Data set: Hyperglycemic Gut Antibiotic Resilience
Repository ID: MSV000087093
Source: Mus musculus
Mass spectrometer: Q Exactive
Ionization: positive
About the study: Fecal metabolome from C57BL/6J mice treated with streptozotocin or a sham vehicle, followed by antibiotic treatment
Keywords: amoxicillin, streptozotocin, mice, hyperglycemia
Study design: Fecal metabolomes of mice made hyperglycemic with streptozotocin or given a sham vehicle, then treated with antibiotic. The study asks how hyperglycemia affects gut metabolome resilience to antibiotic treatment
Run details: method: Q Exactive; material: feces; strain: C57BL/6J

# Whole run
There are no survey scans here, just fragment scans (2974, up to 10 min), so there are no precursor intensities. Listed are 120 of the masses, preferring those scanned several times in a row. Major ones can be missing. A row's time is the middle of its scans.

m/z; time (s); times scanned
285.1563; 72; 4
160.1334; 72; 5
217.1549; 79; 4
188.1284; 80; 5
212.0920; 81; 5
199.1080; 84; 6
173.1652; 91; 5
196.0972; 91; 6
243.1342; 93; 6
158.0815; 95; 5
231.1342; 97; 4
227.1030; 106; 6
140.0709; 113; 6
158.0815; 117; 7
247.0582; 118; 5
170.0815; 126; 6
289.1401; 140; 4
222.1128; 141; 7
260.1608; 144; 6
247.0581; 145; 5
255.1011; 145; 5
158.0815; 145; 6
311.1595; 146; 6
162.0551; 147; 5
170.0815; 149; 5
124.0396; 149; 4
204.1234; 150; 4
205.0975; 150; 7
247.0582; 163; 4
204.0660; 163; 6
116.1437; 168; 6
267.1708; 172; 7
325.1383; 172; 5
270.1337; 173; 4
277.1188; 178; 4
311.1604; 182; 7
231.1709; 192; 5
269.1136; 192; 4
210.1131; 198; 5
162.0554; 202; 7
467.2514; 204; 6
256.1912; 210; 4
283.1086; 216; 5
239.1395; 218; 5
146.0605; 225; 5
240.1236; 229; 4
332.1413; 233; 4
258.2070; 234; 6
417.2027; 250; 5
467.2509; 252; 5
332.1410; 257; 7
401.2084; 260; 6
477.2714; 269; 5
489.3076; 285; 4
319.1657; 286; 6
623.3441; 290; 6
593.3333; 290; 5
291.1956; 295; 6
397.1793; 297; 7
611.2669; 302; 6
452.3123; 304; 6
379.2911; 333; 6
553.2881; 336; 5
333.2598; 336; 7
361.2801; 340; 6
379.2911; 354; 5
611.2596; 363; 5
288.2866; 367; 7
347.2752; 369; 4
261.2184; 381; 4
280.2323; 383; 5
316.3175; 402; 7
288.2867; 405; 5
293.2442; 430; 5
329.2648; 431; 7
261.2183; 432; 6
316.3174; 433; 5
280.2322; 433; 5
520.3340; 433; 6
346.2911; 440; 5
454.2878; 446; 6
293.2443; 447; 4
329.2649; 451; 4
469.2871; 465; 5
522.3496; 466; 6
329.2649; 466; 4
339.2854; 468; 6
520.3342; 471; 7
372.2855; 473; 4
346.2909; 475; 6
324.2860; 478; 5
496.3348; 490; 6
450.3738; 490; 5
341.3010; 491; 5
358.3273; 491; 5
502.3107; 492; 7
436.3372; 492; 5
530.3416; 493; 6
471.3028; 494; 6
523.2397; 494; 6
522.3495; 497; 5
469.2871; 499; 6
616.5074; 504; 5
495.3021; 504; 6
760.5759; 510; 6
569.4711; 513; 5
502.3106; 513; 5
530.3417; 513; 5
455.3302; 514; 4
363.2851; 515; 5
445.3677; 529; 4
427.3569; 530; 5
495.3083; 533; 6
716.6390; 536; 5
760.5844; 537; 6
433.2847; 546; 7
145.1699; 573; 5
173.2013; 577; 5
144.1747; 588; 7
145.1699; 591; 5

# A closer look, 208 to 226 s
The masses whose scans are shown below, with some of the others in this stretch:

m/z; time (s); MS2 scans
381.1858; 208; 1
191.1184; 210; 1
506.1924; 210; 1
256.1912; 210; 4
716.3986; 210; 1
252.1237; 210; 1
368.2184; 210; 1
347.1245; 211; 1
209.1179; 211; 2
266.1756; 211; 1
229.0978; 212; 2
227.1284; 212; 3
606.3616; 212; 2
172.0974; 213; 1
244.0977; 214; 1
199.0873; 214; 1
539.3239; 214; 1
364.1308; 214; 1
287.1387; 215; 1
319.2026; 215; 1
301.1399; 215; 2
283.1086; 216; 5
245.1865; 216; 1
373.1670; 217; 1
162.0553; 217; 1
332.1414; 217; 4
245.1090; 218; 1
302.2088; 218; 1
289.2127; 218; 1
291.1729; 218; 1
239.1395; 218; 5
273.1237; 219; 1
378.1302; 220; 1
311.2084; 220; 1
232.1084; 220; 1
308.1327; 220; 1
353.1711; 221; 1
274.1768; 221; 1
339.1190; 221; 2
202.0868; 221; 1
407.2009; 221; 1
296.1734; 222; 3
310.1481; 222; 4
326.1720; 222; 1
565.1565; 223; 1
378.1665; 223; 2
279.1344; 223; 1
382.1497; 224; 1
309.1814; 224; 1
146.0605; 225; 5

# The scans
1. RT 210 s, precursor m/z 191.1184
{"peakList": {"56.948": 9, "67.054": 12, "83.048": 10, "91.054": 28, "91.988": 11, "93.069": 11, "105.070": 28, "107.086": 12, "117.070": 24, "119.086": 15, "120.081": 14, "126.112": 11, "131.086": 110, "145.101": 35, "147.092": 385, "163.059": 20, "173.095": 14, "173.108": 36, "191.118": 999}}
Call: Ion formula probably C11H15N2O+. Confidence 0.53.
Peak formulas, by exact mass: 91.054: C7H7+; 105.070: C8H9+ (loss of C3H6N2O); 117.070: C9H9+ (loss of C2H6N2O); 131.086: C10H11+ (loss of CH4N2O); 147.092: C9H11N2+ (loss of C2H4O); 173.108: C11H13N2+ (loss of H2O); 191.118: C11H15N2O+ precursor

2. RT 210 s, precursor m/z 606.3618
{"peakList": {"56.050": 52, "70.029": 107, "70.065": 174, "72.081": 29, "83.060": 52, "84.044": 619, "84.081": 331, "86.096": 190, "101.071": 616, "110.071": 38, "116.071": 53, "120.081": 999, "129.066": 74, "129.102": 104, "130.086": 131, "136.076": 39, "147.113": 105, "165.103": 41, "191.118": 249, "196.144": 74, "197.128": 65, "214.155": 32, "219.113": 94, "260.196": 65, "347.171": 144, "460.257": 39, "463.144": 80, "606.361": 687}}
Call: Likely formula C29H47N7O7 ([M+H]+, ion C29H48N7O7+). Confidence 0.99. Likely class: Polypeptides.
Structure candidates for C29H47N7O7 [M+H]+, most likely first: CCC(C)C(NC(=O)C(CCC(N)=O)NC(=O)C(Cc1ccccc1)NC(=O)C(C)N)C(=O)NC(CCCCN)C(=O)O (in silico), p=0.12; other, p=0.88
Peak formulas, by exact mass: 56.050: C3H6N+; 70.029: C3H4NO+; 70.065: C4H8N+; 83.060: C4H7N2+; 84.044: C4H6NO+; 84.081: C5H10N+; 86.096: C5H12N+; 101.071: C4H9N2O+; 116.071: C5H10NO2+; 120.081: C8H10N+; 129.066: C5H9N2O2+; 129.102: C6H13N2O+; 130.086: C6H12NO2+; 147.113: C6H15N2O2+; 165.103: C9H13N2O+; 191.118: C11H15N2O+; 196.144: C10H18N3O+; 197.128: C10H17N2O2+; 219.113: C12H15N2O2+; 260.196: C12H26N3O3+; 347.171: C17H23N4O4+; 606.361: C29H48N7O7+ precursor

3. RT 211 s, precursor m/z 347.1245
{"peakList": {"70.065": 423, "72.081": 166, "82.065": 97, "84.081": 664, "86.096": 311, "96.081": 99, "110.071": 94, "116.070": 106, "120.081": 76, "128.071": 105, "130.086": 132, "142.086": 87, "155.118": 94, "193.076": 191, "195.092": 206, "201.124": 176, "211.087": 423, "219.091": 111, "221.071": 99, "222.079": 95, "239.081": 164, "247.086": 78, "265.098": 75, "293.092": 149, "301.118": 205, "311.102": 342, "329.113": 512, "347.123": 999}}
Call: Likely formula C17H18N2O6 ([M+H]+, ion C17H19N2O6+). Confidence 0.77.
Peak formulas, by exact mass: 70.065: C4H8N+; 72.081: C4H10N+; 82.065: C5H8N+; 84.081: C5H10N+; 86.096: C5H12N+; 96.081: C6H10N+; 116.070: C5H10NO2+; 120.081: C8H10N+; 128.071: C6H10NO2+; 130.086: C6H12NO2+; 142.086: C7H12NO2+; 193.076: C13H9N2+; 195.092: C13H11N2+; 211.087: C13H11N2O+; 219.091: C15H11N2+; 221.071: C14H9N2O+; 222.079: C14H10N2O+•; 239.081: C14H11N2O2+; 247.086: C16H11N2O+; 265.098: C16H13N2O2+; 293.092: C17H13N2O3+ (loss of 3 H2O); 301.118: C16H17N2O4+ (loss of CH2O2); 311.102: C17H15N2O4+ (loss of 2 H2O); 329.113: C17H17N2O5+ (loss of H2O); 347.123: C17H19N2O6+ precursor

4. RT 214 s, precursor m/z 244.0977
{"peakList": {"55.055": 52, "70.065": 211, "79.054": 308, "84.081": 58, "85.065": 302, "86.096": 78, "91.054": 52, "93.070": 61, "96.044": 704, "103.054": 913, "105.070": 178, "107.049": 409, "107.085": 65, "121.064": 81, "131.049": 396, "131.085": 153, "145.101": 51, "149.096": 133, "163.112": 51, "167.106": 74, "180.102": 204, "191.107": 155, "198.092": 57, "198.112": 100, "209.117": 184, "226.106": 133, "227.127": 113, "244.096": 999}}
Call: Ion formula probably C14H14NO3+. Confidence 0.51.
Structure candidates for C14H14NO3 [M]+, most likely first: 2-(3-hydroxypyridin-1-ium-1-yl)-3-phenylpropanoate, O=C(O)C(Cc1ccccc1)[n+]1cccc(O)c1, p=0.38; other, p=0.62
Peak formulas, by exact mass: 55.055: C4H7+; 70.065: C4H8N+; 79.054: C6H7+; 85.065: C5H9O+; 91.054: C7H7+; 93.070: C7H9+; 96.044: C5H6NO+; 103.054: C8H7+; 105.070: C8H9+; 107.049: C7H7O+; 107.085: C8H11+; 121.064: C8H9O+; 131.049: C9H7O+; 131.085: C10H11+; 145.101: C11H13+ (loss of C3HNO3); 198.092: C13H12NO+ (loss of CH2O2); 244.096: C14H14NO3+ precursor

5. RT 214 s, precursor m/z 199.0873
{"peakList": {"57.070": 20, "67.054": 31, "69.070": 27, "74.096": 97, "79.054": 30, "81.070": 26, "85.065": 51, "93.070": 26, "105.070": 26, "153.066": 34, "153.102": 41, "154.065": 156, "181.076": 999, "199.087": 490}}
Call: Likely formula C12H10N2O ([M+H]+, ion C12H11N2O+). Confidence 0.97.
Structure candidates for C12H10N2O [M+H]+, most likely first: OCc1nccc2c1[nH]c1ccccc12, p=0.18; 9H-pyrido[3,4-b]indol-3-ylmethanol, OCc1cc2c(cn1)[nH]c1ccccc12, p=0.09; other, p=0.73
Peak formulas, by exact mass: 154.065: C11H8N+ (loss of CH3NO); 181.076: C12H9N2+ (loss of H2O); 199.087: C12H11N2O+ precursor

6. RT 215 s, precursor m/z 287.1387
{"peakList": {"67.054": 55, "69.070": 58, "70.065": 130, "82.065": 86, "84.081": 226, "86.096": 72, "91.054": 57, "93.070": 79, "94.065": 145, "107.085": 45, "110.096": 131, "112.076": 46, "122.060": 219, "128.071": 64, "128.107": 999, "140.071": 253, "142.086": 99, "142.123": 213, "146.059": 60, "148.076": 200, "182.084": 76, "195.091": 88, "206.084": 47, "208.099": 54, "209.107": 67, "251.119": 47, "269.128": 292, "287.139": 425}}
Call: Ion formula C16H19N2O3+; adduct and structure open. Confidence 0.93.
Peak formulas, by exact mass: 67.054: C5H7+; 69.070: C5H9+; 70.065: C4H8N+; 82.065: C5H8N+; 84.081: C5H10N+; 86.096: C5H12N+; 91.054: C7H7+; 93.070: C7H9+; 94.065: C6H8N+; 107.085: C8H11+; 110.096: C7H12N+; 112.076: C6H10NO+; 122.060: C7H8NO+; 128.071: C6H10NO2+; 128.107: C7H14NO+; 140.071: C7H10NO2+; 142.086: C7H12NO2+; 146.059: C9H8NO+; 148.076: C9H10NO+; 195.091: C13H11N2+ (loss of C3H8O3); 209.107: C14H13N2+ (loss of C2H6O3); 251.119: C16H15N2O+ (loss of 2 H2O); 269.128: C16H17N2O2+ (loss of H2O); 287.139: C16H19N2O3+ precursor

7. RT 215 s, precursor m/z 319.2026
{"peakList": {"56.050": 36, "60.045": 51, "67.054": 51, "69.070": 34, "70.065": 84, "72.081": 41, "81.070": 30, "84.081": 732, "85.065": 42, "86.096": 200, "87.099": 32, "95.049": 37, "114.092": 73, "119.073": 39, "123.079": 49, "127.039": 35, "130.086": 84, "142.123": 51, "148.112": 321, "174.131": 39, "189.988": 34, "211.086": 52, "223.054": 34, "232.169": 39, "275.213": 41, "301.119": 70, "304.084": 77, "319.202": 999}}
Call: Fragments with one fitting formula: 148.112 C10H14N+, 130.086 C6H12NO2+, 114.092 C6H12NO+, 86.096 C5H12N+, 84.081 C5H10N+, 72.081 C4H10N+, 70.065 C4H8N+, 67.054 C5H7+, 60.045 C2H6NO+. Tentative formulas, best first: C18H27N2O3+, score 0.24. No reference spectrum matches.

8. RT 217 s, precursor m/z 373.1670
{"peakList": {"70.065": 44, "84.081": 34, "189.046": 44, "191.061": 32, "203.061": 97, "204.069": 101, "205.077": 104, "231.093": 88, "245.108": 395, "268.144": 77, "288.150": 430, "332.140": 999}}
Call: Ion formula probably C19H22FN4O3+. Confidence 0.73.
Peak formulas, by exact mass: 70.065: C4H8N+; 332.140: C17H19FN3O3+ (loss of C2H3N)

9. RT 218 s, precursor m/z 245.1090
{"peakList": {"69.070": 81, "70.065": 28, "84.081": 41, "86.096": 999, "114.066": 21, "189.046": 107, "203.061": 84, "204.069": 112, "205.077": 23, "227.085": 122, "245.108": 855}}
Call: Precursor loses C4H8 to 189.046. Fragments with one fitting formula: 86.096 C5H12N+. Tentative formulas, best first: C14H14FN2O+, score 0.26. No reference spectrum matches.

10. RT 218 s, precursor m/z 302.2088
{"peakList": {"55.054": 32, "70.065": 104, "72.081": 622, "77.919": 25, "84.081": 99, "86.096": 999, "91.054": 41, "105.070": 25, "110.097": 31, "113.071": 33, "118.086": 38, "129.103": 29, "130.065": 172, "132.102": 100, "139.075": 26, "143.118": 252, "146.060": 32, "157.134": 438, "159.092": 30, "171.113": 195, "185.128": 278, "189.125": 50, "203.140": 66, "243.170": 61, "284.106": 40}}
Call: Likely formula C14H27N3O4 ([M+H]+, ion C14H28N3O4+). Confidence 0.94.
Structure candidates for C14H27N3O4 [M+H]+, most likely first: Ala-Val-Ile, CCC(C)C(NC(=O)C(NC(=O)C(C)N)C(C)C)C(=O)O, p=0.17; Ala-Val-Leu, CC(C)CC(NC(=O)C(NC(=O)C(C)N)C(C)C)C(=O)O, p=0.12; other, p=0.71
Peak formulas, by exact mass: 70.065: C4H8N+; 72.081: C4H10N+; 84.081: C5H10N+; 86.096: C5H12N+; 91.054: C7H7+; 130.065: C9H8N+; 132.102: C6H14NO2+; 143.118: C7H15N2O+; 157.134: C8H17N2O+; 171.113: C8H15N2O2+; 185.128: C9H17N2O2+; 203.140: C9H19N2O3+ (loss of C5H9NO); 243.170: C12H23N2O3+ (loss of C2H5NO)

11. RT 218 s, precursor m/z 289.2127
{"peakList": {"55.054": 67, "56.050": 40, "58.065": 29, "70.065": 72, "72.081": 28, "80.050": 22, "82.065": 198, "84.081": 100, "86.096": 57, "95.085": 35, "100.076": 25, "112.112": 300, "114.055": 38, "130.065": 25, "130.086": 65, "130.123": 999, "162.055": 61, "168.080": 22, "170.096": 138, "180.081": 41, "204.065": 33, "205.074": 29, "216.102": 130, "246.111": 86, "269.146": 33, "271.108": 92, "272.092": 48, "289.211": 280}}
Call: Likely formula C14H28N2O4 ([M+H]+, ion C14H29N2O4+). Confidence 0.77. Likely class: Carboxylic acids and derivatives.
Peak formulas, by exact mass: 55.054: C4H7+; 56.050: C3H6N+; 70.065: C4H8N+; 82.065: C5H8N+; 84.081: C5H10N+; 86.096: C5H12N+; 112.112: C7H14N+; 130.086: C6H12NO2+; 130.123: C7H16NO+; 289.211: C14H29N2O4+ precursor

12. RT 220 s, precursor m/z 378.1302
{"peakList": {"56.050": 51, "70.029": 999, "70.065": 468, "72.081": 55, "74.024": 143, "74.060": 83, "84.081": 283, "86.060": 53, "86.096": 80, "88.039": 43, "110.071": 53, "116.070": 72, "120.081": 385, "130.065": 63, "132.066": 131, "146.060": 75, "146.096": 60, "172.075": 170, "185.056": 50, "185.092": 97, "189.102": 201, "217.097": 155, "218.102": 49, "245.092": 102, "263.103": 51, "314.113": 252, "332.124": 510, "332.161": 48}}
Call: Likely formula C17H19N3O7 ([M+H]+, ion C17H20N3O7+). Confidence 0.78.
Structure candidates for C17H19N3O7 [M+H]+, most likely first: O=C(O)CC(NC(=O)CC1NC(=O)C(Cc2ccccc2)NC1=O)C(=O)O, p=0.15; O=C(O)CC1NC(=O)C(CC(=O)O)NC(=O)C(Cc2ccccc2)NC1=O (in silico), p=0.04; other, p=0.81
Peak formulas, by exact mass: 56.050: C3H6N+; 70.029: C3H4NO+; 70.065: C4H8N+; 72.081: C4H10N+; 74.024: C2H4NO2+; 74.060: C3H8NO+; 84.081: C5H10N+; 86.060: C4H8NO+; 86.096: C5H12N+; 88.039: C3H6NO2+; 110.071: C5H8N3+; 116.070: C5H10NO2+; 120.081: C8H10N+; 130.065: C9H8N+; 132.066: C5H10NO3+; 146.060: C9H8NO+; 146.096: C10H12N+; 172.075: C11H10NO+; 185.056: C7H9N2O4+; 185.092: C8H13N2O3+; 189.102: C11H13N2O+; 217.097: C12H13N2O2+; 245.092: C13H13N2O3+; 263.103: C13H15N2O4+; 314.113: C16H16N3O4+ (loss of CH2O2 + H2O); 332.124: C16H18N3O5+ (loss of CH2O2)

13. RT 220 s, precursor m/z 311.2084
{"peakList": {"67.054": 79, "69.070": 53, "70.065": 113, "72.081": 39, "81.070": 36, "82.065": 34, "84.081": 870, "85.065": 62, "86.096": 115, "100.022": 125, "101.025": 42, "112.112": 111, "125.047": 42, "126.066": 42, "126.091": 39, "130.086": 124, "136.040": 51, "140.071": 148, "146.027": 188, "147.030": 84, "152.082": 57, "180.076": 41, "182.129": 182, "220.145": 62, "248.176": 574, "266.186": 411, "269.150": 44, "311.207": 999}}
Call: Precursor loses CH3NO to 266.186. Fragments with one fitting formula: 140.071 C7H10NO2+, 130.086 C6H12NO2+, 112.112 C7H14N+, 86.096 C5H12N+, 85.065 C5H9O+, 84.081 C5H10N+, 70.065 C4H8N+, 69.070 C5H9+, 67.054 C5H7+. Tentative formulas, best first: C15H27N4O3+, score 0.44. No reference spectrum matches.

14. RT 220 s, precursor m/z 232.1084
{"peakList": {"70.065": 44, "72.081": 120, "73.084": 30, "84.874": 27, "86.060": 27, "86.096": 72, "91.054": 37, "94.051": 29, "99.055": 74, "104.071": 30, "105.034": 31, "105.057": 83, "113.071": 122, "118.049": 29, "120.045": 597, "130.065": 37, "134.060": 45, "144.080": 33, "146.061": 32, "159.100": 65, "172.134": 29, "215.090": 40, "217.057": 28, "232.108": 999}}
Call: Ion formula C12H14N3O2+; adduct and structure open. This scan alone may not settle the call. Confidence 0.96.
Peak formulas, by exact mass: 70.065: C4H8N+; 72.081: C4H10N+; 86.060: C4H8NO+; 91.054: C7H7+; 99.055: C4H7N2O+; 104.071: C4H10NO2+; 105.034: C7H5O+; 105.057: C7H7N+•; 113.071: C5H9N2O+; 120.045: C7H6NO+; 130.065: C9H8N+; 134.060: C8H8NO+ (loss of C4H6N2O); 144.080: C10H10N+ (loss of C2H4N2O2); 232.108: C12H14N3O2+ precursor

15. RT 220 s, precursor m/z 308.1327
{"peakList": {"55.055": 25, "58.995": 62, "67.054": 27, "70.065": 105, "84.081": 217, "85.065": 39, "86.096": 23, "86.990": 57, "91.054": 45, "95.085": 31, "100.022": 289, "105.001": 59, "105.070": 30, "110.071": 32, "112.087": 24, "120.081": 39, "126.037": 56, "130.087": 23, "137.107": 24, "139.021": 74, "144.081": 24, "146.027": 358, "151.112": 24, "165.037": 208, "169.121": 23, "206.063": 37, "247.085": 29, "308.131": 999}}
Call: Fragments with one fitting formula: 151.112 C10H15O+, 144.081 C10H10N+, 130.087 C6H12NO2+, 120.081 C8H10N+, 112.087 C5H10N3+, 110.071 C5H8N3+, 105.070 C8H9+, 95.085 C7H11+, 91.054 C7H7+, 86.096 C5H12N+, 84.081 C5H10N+, 70.065 C4H8N+, 67.054 C5H7+, 55.055 C4H7+. Tentative formulas, best first: C16H22NO3S+, score 0.42. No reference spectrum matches.

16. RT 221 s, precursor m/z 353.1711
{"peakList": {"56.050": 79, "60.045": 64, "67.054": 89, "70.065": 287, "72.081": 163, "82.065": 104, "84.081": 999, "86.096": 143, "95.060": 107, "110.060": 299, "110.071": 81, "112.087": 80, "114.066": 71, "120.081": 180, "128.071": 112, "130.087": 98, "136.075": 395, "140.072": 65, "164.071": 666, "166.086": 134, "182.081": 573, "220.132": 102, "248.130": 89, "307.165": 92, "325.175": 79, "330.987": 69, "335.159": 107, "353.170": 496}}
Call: Ion formula probably C17H25N2O6+. Confidence 0.54.
Peak formulas, by exact mass: 56.050: C3H6N+; 60.045: C2H6NO+; 67.054: C5H7+; 70.065: C4H8N+; 72.081: C4H10N+; 82.065: C5H8N+; 84.081: C5H10N+; 86.096: C5H12N+; 95.060: C5H7N2+; 110.060: C6H8NO+; 120.081: C8H10N+; 128.071: C6H10NO2+; 130.087: C6H12NO2+; 136.075: C8H10NO+; 164.071: C9H10NO2+; 166.086: C9H12NO2+; 182.081: C9H12NO3+; 307.165: C16H23N2O4+ (loss of CH2O2); 325.175: C16H25N2O5+ (loss of CO); 335.159: C17H23N2O5+ (loss of H2O); 353.170: C17H25N2O6+ precursor

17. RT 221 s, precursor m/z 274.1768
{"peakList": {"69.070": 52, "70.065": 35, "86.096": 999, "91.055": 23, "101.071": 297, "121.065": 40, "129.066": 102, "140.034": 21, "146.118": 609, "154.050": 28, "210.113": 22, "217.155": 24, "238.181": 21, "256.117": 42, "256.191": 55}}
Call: Likely formula C12H23N3O4 ([M+H]+, ion C12H24N3O4+). Confidence 0.98. Likely class: Carboxylic acids and derivatives.
Structure candidates for C12H23N3O4 [M+H]+, most likely first: CCC(C)C(NC(=O)C(C)NC(=O)CN)C(=O)OC (in silico), p=0.16; other, p=0.84
Peak formulas, by exact mass: 69.070: C5H9+; 86.096: C5H12N+; 101.071: C4H9N2O+; 121.065: C8H9O+; 129.066: C5H9N2O2+; 146.118: C7H16NO2+

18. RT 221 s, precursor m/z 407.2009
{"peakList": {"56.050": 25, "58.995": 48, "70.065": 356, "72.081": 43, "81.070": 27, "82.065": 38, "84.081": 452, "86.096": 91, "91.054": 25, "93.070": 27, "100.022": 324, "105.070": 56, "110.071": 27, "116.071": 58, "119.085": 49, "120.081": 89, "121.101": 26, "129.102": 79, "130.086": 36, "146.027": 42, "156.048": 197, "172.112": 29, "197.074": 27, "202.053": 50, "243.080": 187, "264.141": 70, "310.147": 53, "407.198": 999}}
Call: Fragments with one fitting formula: 172.112 C12H14N+, 130.086 C6H12NO2+, 121.101 C9H13+, 120.081 C8H10N+, 119.085 C9H11+, 116.071 C5H10NO2+, 110.071 C5H8N3+, 105.070 C8H9+, 93.070 C7H9+, 91.054 C7H7+, 86.096 C5H12N+, 84.081 C5H10N+, 82.065 C5H8N+, 81.070 C6H9+, 72.081 C4H10N+, 70.065 C4H8N+, 56.050 C3H6N+. Tentative formulas, best first: C21H31N2O4S+, score 0.29. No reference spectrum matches.

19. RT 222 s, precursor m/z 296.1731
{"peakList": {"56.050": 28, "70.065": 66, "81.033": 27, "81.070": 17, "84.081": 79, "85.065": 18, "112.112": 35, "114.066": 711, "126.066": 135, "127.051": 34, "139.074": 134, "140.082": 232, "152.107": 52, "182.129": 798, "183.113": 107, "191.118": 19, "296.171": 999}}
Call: Fragments with one fitting formula: 84.081 C5H10N+, 70.065 C4H8N+. No formula scored well. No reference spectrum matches.

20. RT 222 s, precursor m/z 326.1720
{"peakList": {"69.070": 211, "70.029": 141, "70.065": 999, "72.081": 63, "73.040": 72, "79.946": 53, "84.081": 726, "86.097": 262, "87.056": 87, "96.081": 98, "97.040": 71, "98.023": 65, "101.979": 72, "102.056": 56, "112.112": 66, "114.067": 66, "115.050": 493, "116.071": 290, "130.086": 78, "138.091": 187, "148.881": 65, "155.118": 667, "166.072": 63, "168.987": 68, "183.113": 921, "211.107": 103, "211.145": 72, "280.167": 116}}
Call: Ion formula probably C15H24N3O5+. This scan alone may not settle the call. Confidence 0.75.
Peak formulas, by exact mass: 69.070: C5H9+; 70.029: C3H4NO+; 70.065: C4H8N+; 72.081: C4H10N+; 73.040: C2H5N2O+; 84.081: C5H10N+; 86.097: C5H12N+; 87.056: C3H7N2O+; 96.081: C6H10N+; 97.040: C4H5N2O+; 98.023: C4H4NO2+; 102.056: C4H8NO2+; 112.112: C7H14N+; 115.050: C4H7N2O2+; 116.071: C5H10NO2+; 130.086: C6H12NO2+; 138.091: C8H12NO+; 155.118: C8H15N2O+; 183.113: C9H15N2O2+; 211.107: C10H15N2O3+; 211.145: C11H19N2O2+

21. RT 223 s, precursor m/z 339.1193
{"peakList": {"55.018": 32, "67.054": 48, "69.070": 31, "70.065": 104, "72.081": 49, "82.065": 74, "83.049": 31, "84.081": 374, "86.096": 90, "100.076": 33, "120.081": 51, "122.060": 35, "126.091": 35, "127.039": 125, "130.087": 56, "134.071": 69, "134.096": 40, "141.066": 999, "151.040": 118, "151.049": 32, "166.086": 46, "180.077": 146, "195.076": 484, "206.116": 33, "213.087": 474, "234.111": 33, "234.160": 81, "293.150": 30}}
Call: Tentative formulas, best first: C15H19N2O7+, score 0.57. The first would be C15H18N2O7 as [M+H]+. Under C15H19N2O7+: assigned product ions: 213.087 C9H13N2O4+, 195.076 C9H11N2O3+, 166.086 C9H12NO2+, 151.040 C8H7O3+, 141.066 C6H9N2O2+, 134.096 C9H12N+, 130.087 C6H12NO2+, 127.039 C6H7O3+, 120.081 C8H10N+, 86.096 C5H12N+, 84.081 C5H10N+, 82.065 C5H8N+, 72.081 C4H10N+, 70.065 C4H8N+, 67.054 C5H7+. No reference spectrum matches.

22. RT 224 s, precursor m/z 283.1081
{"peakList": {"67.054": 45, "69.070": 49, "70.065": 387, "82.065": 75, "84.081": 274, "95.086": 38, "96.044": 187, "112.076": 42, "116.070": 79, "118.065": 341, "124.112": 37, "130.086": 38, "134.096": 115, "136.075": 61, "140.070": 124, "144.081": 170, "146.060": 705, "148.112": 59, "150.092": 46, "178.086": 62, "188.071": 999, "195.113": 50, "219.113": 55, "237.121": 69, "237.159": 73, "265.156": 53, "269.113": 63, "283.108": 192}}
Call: Ion formula C16H15N2O3+; adduct and structure open. This scan alone may not settle the call. Confidence 0.92.
Structure candidates for C16H15N2O3 [M]+, most likely first: O=C(O)C(Cc1c[nH]c2ccccc12)[n+]1cccc(O)c1 (in silico), p=0.18; other, p=0.82
Peak formulas, by exact mass: 67.054: C5H7+; 69.070: C5H9+; 70.065: C4H8N+; 82.065: C5H8N+; 96.044: C5H6NO+; 112.076: C6H10NO+; 118.065: C8H8N+; 136.075: C8H10NO+; 140.070: C7H10NO2+; 144.081: C10H10N+; 146.060: C9H8NO+; 178.086: C10H12NO2+; 188.071: C11H10NO2+ (loss of C5H5NO); 283.108: C16H15N2O3+ precursor

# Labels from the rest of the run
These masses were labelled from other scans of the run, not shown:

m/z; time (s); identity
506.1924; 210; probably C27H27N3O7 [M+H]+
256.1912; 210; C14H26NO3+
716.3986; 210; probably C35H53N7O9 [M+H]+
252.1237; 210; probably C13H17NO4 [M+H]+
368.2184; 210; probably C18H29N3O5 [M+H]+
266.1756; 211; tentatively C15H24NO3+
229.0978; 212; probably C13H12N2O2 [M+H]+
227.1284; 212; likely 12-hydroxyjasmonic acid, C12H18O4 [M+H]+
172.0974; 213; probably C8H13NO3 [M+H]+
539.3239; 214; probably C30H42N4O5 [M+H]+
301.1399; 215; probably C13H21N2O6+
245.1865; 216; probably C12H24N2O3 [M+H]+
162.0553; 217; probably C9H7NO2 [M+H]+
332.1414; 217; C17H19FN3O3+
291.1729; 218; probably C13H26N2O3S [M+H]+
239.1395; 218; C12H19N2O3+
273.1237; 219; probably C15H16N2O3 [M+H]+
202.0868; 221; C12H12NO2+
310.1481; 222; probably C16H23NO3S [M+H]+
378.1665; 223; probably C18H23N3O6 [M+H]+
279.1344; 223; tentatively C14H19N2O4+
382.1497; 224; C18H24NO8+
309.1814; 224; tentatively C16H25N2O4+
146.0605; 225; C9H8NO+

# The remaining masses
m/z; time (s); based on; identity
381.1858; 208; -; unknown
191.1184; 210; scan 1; tentatively C11H15N2O+
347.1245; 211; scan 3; probably C17H18N2O6 [M+H]+
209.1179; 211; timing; probably [M+H-H2O]+ of the molecule that gives 227.1284 (likely 12-hydroxyjasmonic acid)
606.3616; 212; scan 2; probably C29H47N7O7 [M+H]+
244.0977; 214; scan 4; tentatively C14H14NO3+
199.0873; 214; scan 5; probably C12H10N2O [M+H]+
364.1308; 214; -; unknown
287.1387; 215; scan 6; C16H19N2O3+
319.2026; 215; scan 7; unknown
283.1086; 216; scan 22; probably C16H15N2O3+
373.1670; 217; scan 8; tentatively C19H22FN4O3+
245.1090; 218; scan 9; unknown
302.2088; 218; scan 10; probably C14H27N3O4 [M+H]+
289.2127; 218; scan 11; probably C14H28N2O4 [M+H]+
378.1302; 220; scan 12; probably C17H19N3O7 [M+H]+
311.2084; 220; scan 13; unknown
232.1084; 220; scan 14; probably C12H14N3O2+
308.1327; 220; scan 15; unknown
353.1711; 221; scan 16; tentatively C17H25N2O6+
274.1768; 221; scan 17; probably C12H23N3O4 [M+H]+
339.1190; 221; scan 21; unknown
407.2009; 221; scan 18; unknown
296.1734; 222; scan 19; unknown
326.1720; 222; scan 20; tentatively C15H24N3O5+
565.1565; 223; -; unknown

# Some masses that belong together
- At 212 s, 2 masses probably come from one molecule, likely 12-hydroxyjasmonic acid (C12H18O4): 227.1284 [M+H]+ and 209.1179 [M+H-H2O]+.